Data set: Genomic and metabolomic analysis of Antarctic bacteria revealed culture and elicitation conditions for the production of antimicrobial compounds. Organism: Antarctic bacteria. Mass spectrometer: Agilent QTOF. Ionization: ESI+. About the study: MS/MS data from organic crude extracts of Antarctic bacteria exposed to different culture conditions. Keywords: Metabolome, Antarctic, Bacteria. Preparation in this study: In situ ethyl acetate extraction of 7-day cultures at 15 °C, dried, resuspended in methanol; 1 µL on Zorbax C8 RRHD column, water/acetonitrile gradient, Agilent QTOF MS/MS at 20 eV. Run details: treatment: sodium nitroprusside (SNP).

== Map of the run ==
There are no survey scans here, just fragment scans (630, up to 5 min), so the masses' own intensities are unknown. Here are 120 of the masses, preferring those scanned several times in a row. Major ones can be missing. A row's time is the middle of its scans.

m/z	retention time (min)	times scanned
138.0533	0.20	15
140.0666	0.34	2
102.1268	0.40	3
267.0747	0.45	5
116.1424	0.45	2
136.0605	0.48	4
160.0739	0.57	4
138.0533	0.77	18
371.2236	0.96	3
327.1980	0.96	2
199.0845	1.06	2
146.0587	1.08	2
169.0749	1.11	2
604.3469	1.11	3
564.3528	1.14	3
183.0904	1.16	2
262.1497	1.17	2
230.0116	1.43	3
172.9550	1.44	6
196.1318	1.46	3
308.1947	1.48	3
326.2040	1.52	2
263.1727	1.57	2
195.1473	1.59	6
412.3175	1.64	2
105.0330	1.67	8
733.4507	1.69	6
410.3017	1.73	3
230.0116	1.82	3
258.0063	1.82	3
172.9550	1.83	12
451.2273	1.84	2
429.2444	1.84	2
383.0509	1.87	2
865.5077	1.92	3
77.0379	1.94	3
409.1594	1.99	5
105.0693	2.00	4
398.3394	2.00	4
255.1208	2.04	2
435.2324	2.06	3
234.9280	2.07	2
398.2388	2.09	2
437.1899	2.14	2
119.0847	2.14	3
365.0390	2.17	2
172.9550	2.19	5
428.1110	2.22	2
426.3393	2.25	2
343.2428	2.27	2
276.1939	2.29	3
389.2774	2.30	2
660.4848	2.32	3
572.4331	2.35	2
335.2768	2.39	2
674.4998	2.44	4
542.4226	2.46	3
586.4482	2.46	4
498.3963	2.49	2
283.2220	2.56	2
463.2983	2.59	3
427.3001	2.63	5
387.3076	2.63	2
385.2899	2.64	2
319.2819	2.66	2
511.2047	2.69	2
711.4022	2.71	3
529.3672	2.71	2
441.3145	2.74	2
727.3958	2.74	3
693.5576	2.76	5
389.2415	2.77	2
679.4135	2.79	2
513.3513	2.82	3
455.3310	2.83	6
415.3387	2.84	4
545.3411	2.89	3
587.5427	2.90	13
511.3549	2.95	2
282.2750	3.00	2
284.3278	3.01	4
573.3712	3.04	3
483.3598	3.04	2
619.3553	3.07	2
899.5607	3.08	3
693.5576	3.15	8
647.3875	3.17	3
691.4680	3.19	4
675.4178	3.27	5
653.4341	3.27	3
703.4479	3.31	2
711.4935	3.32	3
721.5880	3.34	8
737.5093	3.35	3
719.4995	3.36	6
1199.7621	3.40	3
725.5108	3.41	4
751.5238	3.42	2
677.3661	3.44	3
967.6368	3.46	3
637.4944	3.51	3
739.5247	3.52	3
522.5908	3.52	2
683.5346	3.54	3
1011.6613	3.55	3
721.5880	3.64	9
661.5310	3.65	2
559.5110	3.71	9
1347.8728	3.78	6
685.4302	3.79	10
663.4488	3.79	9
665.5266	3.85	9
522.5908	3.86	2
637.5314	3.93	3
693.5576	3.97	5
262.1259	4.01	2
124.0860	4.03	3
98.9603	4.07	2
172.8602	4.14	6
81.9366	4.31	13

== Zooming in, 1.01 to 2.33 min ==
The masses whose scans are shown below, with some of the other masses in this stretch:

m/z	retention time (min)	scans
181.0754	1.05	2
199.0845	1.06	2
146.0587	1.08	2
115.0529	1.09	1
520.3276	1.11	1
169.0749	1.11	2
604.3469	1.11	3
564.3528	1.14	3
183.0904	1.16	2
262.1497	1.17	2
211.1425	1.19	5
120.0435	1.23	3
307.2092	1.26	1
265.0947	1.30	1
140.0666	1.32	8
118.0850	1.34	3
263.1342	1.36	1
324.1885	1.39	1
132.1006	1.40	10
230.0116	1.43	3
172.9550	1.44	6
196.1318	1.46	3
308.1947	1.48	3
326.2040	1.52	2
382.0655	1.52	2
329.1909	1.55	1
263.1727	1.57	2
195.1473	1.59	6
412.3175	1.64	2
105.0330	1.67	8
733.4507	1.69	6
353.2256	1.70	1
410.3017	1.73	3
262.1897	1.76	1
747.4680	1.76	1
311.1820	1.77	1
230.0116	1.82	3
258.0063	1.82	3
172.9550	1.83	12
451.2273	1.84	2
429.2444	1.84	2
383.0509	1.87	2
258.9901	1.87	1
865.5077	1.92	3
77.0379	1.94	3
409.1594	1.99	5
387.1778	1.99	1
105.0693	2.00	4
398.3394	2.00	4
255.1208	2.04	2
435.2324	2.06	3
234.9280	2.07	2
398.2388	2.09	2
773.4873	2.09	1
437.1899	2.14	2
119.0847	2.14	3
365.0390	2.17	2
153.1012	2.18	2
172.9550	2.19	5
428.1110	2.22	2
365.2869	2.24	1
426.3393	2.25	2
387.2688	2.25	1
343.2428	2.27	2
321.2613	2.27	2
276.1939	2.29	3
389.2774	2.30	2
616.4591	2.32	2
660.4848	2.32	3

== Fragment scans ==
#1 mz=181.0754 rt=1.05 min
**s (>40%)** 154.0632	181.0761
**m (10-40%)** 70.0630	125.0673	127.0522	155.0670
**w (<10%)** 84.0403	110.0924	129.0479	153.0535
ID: Ion C12H9N2+, likely [M+H]+ of C12H8N2; structure open. A better scan would help confirm this. Confidence 0.87.
Fragment ions:
- m/z 127.0522 C10H7+ (loss of C2H2N2)
- m/z 154.0632 C11H8N+ (loss of HCN)
- m/z 181.0761 precursor
Ranked candidates for C12H8N2 [M+H]+:
- 1,10-Phenanthroline, c1cnc2c(c1)ccc1cccnc12, p=0.21
- Benzo(c)cinnoline, c1ccc2c(c1)nnc1ccccc12, p=0.06
- other, p=0.73

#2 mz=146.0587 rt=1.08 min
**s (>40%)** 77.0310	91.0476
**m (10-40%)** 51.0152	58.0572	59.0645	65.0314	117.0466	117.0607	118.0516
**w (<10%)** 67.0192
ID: Best ion formula, uncertain: C9H8NO+. A better scan would help confirm this. Some main peaks are unassigned, so the spectrum may be mixed.

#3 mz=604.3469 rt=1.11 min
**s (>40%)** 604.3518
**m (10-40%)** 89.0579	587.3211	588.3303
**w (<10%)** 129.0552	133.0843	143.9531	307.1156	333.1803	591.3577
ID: Losses from the precursor: NH3 to 587.3211. Fragments with one fitting formula: 89.0579 C4H9O2+. Often a marker: 89.0579 (polyethylene glycol unit); isomers are possible. Candidate ion formulas, none certain: C30H56NO7P2+ 0.20. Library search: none.

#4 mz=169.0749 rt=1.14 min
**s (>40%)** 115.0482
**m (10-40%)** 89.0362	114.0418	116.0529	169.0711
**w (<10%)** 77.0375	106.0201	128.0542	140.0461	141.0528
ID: The ion is C11H9N2+. Some main peaks are unassigned, so the spectrum may be mixed.

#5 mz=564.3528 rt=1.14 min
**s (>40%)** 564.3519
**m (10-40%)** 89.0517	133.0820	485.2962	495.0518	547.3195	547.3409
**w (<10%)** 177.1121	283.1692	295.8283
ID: The ion is C24H54NO13+. A better scan would help confirm this.

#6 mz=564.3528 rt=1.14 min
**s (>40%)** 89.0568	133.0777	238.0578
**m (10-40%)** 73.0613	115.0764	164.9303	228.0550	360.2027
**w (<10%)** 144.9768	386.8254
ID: Best ion formula, uncertain: C24H54NO13+. A better scan would help confirm this. Some main peaks are unassigned, so the spectrum may be mixed.

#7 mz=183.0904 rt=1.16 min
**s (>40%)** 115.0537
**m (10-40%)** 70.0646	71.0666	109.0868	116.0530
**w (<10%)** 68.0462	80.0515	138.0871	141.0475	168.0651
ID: Ion C12H11N2+, likely [M+H]+ of C12H10N2; structure open. Confidence 0.94.
Fragment ions:
- m/z 115.0537 C9H7+ (loss of C3H4N2)
Ranked candidates for C12H10N2 [M+H]+:
- Harman, Cc1nccc2c1[nH]c1ccccc12, p=0.39
- Marinoquinoline A, Cc1nc2ccccc2c2cc[nH]c12, p=0.07
- other, p=0.54

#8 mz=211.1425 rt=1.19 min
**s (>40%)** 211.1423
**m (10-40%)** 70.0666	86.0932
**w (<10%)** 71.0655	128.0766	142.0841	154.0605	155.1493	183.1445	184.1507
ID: [M+H]+ of C11H18N2O2; a weak lead is Cyclo(proline-leucine), CC(C)CC1NC(=O)C2CCCN2C1=O or something close to it.

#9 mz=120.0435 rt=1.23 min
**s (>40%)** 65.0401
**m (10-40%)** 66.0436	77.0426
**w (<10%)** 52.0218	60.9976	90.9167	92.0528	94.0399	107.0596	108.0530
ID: The ion is C7H6NO+. A better scan would help confirm this. Some main peaks are unassigned, so the spectrum may be mixed.

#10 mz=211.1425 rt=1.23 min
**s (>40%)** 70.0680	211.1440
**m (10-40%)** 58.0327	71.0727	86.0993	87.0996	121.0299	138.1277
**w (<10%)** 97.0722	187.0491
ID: The ion is C11H19N2O2+. Some main peaks are unassigned, so the spectrum may be mixed.

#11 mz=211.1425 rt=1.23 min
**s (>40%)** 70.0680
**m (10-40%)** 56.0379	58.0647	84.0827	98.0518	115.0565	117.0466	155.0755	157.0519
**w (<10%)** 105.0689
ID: Best ion formula, uncertain: C11H19N2O2+. Some main peaks are unassigned, so the spectrum may be mixed.

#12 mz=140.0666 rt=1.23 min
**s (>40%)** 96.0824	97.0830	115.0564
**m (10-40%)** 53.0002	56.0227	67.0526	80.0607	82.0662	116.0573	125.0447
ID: Best ion formula, uncertain: C5H11NNaO2+. A better scan would help confirm this. Some main peaks are unassigned, so the spectrum may be mixed.

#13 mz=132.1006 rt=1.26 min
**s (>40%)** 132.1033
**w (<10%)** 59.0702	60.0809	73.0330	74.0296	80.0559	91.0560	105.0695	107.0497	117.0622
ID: Fragments with one fitting formula: 60.0809 C3H10N+. Formula: undetermined. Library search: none.

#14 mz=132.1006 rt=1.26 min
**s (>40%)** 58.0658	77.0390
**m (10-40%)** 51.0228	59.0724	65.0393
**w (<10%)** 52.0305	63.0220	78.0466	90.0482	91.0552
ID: Ion C6H14NO2+, likely [M+H]+ of C6H13NO2; structure open. Confidence 0.72.
Fragment ions:
- m/z 51.0228 C4H3+
- m/z 58.0658 C3H8N+ (loss of C3H6O2)
- m/z 63.0220 C5H3+
- m/z 65.0393 C5H5+
Ranked candidates:
- Alanine betaine, CC(C(=O)[O-])[N+](C)(C)C as [M+H]+, p=0.29
- (2-methoxy-2-oxoethyl)-trimethylazanium, COC(=O)C[N+](C)(C)C as [M]+, p=0.07
- Beta-alanine betaine, C[N+](C)(C)CCC(=O)[O-] as [M+H]+, p=0.04
- (3-hydroxy-2-oxopropyl)-trimethylazanium, C[N+](C)(C)CC(=O)CO as [M]+, p=0.04
- other, p=0.56

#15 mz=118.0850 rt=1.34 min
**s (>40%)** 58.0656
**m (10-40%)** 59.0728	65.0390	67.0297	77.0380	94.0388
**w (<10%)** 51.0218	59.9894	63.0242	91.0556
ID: The ion is C5H12NO2+. Confidence 1.00.
Fragment ions:
- m/z 51.0218 C4H3+
- m/z 58.0656 C3H8N+ (loss of C2H4O2)
- m/z 65.0390 C5H5+ (loss of 2 H2O + NH3)

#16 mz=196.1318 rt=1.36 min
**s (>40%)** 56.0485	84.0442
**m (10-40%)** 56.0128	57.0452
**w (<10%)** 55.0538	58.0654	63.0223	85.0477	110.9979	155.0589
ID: The ion is C11H18NO2+. Confidence 1.00.
Fragment ions:
- m/z 56.0128 C2H2NO+
- m/z 56.0485 C3H6N+
- m/z 58.0654 C3H8N+
- m/z 63.0223 C5H3+
- m/z 84.0442 C4H6NO+

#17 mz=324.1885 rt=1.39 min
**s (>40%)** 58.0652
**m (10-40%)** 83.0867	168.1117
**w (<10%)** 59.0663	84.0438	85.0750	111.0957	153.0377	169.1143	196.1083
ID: Fragments with one fitting formula: 85.0750 C4H9N2+, 83.0867 C6H11+, 58.0652 C3H8N+. Formula: undetermined. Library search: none.

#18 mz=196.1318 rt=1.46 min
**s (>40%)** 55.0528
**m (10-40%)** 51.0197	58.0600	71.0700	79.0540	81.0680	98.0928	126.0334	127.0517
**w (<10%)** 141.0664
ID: The ion is C11H18NO2+. Confidence 0.91.
Fragment ions:
- m/z 55.0528 C4H7+
- m/z 79.0540 C6H7+
- m/z 81.0680 C6H9+

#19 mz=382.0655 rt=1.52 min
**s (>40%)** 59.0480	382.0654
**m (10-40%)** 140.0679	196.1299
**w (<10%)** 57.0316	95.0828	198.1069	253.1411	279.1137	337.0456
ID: Losses from the precursor: CH3NO to 337.0456. Fragments with one fitting formula: 59.0480 C3H7O+. Formula: undetermined. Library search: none.

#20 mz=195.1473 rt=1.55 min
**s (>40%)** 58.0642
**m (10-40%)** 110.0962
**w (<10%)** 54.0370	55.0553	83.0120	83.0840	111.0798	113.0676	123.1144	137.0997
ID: The ion is C11H19N2O+. Confidence 1.00.
Fragment ions:
- m/z 58.0642 C3H8N+
- m/z 83.0840 C6H11+
- m/z 110.0962 C7H12N+ (loss of C4H7NO)
- m/z 111.0798 C7H11O+ (loss of C4H8N2)

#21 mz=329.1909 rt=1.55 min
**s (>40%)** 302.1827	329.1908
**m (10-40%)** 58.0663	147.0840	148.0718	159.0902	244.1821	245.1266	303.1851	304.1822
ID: Losses from the precursor: HCN to 302.1827. Fragments with one fitting formula: 58.0663 C3H8N+. Formula: undetermined. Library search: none.

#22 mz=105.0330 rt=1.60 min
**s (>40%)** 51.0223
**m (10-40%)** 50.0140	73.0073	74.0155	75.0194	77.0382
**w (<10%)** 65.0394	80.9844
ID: Best ion formula, uncertain: C7H5O+. Confidence 0.85.
Fragment ions:
- m/z 51.0223 C4H3+ (loss of C3H2O)
- m/z 77.0382 C6H5+ (loss of CO)

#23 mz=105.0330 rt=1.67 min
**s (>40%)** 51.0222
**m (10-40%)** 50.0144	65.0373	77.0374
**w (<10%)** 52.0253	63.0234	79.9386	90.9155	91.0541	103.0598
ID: Best ion formula, uncertain: C7H5O+. Confidence 0.85.
Fragment ions:
- m/z 51.0222 C4H3+ (loss of C3H2O)
- m/z 63.0234 C5H3+ (loss of C2H2O)
- m/z 77.0374 C6H5+ (loss of CO)

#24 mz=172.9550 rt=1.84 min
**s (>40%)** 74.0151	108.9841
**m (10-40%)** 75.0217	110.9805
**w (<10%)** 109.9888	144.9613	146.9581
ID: Best ion formula, uncertain: C7H3Cl2O+. Confidence 0.60.
Fragment ions:
- m/z 144.9613 C6H3Cl2+ (loss of CO)

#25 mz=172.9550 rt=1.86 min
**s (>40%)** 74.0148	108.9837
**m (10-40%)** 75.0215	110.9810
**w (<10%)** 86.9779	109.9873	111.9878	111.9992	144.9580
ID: Best ion formula, uncertain: C7H3Cl2O+. Confidence 0.60.

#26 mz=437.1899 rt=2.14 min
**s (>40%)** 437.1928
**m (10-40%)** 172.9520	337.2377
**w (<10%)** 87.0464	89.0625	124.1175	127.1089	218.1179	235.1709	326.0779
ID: Best ion formula, uncertain: C24H30NaO6+. Another ion of the same compound would help confirm this.

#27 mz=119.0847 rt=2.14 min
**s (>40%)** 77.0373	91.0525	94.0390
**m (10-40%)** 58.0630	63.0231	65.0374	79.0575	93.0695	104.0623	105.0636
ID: The ion is C9H11+. Confidence 1.00.
Fragment ions:
- m/z 63.0231 C5H3+ (loss of C4H8)
- m/z 65.0374 C5H5+ (loss of C4H6)
- m/z 77.0373 C6H5+ (loss of C3H6)
- m/z 91.0525 C7H7+ (loss of C2H4)
- m/z 93.0695 C7H9+ (loss of C2H2)

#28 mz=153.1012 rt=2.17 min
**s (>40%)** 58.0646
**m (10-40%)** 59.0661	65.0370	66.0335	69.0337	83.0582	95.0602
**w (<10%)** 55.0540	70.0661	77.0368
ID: Ion C8H13N2O+, likely [M+H]+ of C8H12N2O; structure open. Confidence 0.84.
Fragment ions:
- m/z 55.0540 C4H7+ (loss of C4H6N2O)
- m/z 58.0646 C3H8N+ (loss of C5H5NO)
- m/z 65.0370 C5H5+ (loss of C3H8N2O)
- m/z 66.0335 C4H4N+ (loss of C4H9NO)
- m/z 69.0337 C4H5O+ (loss of C4H8N2)
- m/z 70.0661 C4H8N+ (loss of C4H5NO)
- m/z 77.0368 C6H5+ (loss of C2H8N2O)
- m/z 95.0602 C5H7N2+ (loss of C3H6O)
Ranked candidates for C8H12N2O [M+H]+:
- 4-(3-methyl-2H-imidazol-1-yl)but-3-en-2-one, CC(=O)C=CN1C=CN(C)C1, p=0.14
- 1,3-dimethyl-2,5-dimethylidene-1,3-diazinan-4-one, C=C1CN(C)C(=C)N(C)C1=O, p=0.03
- other, p=0.83

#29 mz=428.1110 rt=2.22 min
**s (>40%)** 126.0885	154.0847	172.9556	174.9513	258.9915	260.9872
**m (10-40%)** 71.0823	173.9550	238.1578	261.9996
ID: Ion C19H24Cl2N3O4+, likely [M+H]+ of C19H23Cl2N3O4; structure open. Confidence 0.83.
Fragment ions:
- m/z 154.0847 C8H12NO2+
- m/z 172.9556 C7H3Cl2O+
- m/z 238.1578 C17H20N+
- m/z 258.9915 C11H9Cl2O3+

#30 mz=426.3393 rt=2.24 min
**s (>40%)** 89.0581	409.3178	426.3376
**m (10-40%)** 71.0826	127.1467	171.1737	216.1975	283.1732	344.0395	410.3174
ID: Ion C21H48NO7+, likely [M+NH4]+ of C21H44O7; structure open. Confidence 0.75. Class: Organooxygen compounds. A better scan would help confirm this.
Fragment ions:
- m/z 89.0581 C4H9O2+
- m/z 127.1467 C9H19+
- m/z 171.1737 C11H23O+
- m/z 283.1732 C12H27O7+
- m/z 409.3178 C21H45O7+ (loss of NH3)
- m/z 426.3376 precursor
Ranked candidates for C21H44O7 [M+NH4]+:
- CCCCCCCCCOCCOCCOCCOCCOCCOCCO, p=0.27
- other, p=0.73

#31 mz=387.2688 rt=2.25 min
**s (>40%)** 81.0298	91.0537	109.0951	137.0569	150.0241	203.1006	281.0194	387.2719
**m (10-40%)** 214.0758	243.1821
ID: The ion is C19H40NaO6+. Another ion of the same compound would help confirm this. Some main peaks are unassigned, so the spectrum may be mixed.

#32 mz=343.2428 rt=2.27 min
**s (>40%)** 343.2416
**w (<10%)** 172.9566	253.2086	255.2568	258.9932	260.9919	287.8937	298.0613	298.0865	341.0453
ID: Best ion formula, uncertain: C17H36NaO5+. Another ion of the same compound would help confirm this.

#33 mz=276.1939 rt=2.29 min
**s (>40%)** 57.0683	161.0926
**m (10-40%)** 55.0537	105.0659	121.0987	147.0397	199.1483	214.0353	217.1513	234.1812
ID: The ion is C17H26NO2+. A better scan would help confirm this. Some main peaks are unassigned, so the spectrum may be mixed.

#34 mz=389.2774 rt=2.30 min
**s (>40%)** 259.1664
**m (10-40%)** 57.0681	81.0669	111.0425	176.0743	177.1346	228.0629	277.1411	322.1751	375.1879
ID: Best ion formula, uncertain: C23H37N2O3+. Confidence 0.57.
Fragment ions:
- m/z 57.0681 C4H9+
- m/z 111.0425 C6H7O2+
- m/z 259.1664 C17H23O2+

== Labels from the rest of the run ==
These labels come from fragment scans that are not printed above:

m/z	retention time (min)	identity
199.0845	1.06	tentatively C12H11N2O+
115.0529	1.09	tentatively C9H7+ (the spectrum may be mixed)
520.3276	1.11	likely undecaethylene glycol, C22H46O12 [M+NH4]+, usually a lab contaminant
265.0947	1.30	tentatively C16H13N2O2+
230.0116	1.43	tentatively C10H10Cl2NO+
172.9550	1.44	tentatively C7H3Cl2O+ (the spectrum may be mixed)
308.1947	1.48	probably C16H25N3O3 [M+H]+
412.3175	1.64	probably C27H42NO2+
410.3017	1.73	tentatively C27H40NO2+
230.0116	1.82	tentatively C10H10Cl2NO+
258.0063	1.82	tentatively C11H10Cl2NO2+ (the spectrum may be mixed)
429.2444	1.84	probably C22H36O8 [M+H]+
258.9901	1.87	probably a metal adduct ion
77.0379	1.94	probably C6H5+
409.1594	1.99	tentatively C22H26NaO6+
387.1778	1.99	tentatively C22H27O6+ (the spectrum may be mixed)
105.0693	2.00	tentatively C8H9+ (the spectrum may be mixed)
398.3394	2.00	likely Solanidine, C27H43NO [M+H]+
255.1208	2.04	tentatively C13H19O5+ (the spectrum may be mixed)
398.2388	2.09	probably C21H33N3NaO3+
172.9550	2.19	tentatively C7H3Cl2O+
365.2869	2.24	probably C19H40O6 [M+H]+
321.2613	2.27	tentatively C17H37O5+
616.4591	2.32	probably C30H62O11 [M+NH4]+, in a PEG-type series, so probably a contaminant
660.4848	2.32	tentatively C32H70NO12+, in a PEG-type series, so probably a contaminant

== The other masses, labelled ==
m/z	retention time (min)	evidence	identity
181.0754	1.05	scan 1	probably C12H8N2 [M+H]+
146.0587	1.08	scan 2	tentatively C9H8NO+ (the spectrum may be mixed)
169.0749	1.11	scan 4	probably C11H9N2+ (the spectrum may be mixed)
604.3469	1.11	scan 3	unknown
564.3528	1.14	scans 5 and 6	probably C24H54NO13+
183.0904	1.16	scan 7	probably C12H10N2 [M+H]+
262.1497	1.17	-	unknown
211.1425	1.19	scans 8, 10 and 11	tentatively Cyclo(proline-leucine) or an isomer, C11H18N2O2 [M+H]+
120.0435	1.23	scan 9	probably C7H6NO+ (the spectrum may be mixed)
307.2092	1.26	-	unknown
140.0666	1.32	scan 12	tentatively C5H11NNaO2+ (the spectrum may be mixed)
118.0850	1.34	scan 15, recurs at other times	C5H12NO2+ (perhaps background, or a peak's tail)
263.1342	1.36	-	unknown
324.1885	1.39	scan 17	unknown
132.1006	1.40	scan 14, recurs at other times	probably C6H13NO2 [M+H]+ (perhaps background, or a peak's tail)
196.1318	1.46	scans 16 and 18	C11H18NO2+
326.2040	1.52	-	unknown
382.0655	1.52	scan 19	unknown
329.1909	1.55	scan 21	unknown
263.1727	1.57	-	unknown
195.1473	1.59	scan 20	C11H19N2O+
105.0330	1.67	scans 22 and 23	tentatively C7H5O+
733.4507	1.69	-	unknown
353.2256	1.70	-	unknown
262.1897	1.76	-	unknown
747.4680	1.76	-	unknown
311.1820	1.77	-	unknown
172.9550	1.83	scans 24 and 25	tentatively C7H3Cl2O+
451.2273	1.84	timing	probably [M+Na]+ of the molecule that gives 429.2444 (C22H36O8)
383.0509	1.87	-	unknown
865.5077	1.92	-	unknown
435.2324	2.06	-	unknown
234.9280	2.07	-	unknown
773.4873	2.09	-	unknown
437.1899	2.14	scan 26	tentatively C24H30NaO6+
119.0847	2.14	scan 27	C9H11+
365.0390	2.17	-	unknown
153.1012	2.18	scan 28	probably C8H12N2O [M+H]+
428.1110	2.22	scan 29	probably C19H23Cl2N3O4 [M+H]+
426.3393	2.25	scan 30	probably C21H44O7 [M+NH4]+
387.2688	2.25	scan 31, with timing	probably [M+Na]+ of the molecule that gives 365.2869 (C19H40O6)
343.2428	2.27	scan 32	tentatively C17H36NaO5+
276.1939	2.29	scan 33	probably C17H26NO2+ (the spectrum may be mixed)
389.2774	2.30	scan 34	tentatively C23H37N2O3+

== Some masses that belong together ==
- At 1.84 min, 2 masses probably come from one molecule, C22H36O8: 429.2444 [M+H]+ and 451.2273 [M+Na]+.
- At 2.24 min, 2 masses probably come from one molecule, C19H40O6: 365.2869 [M+H]+ and 387.2688 [M+Na]+.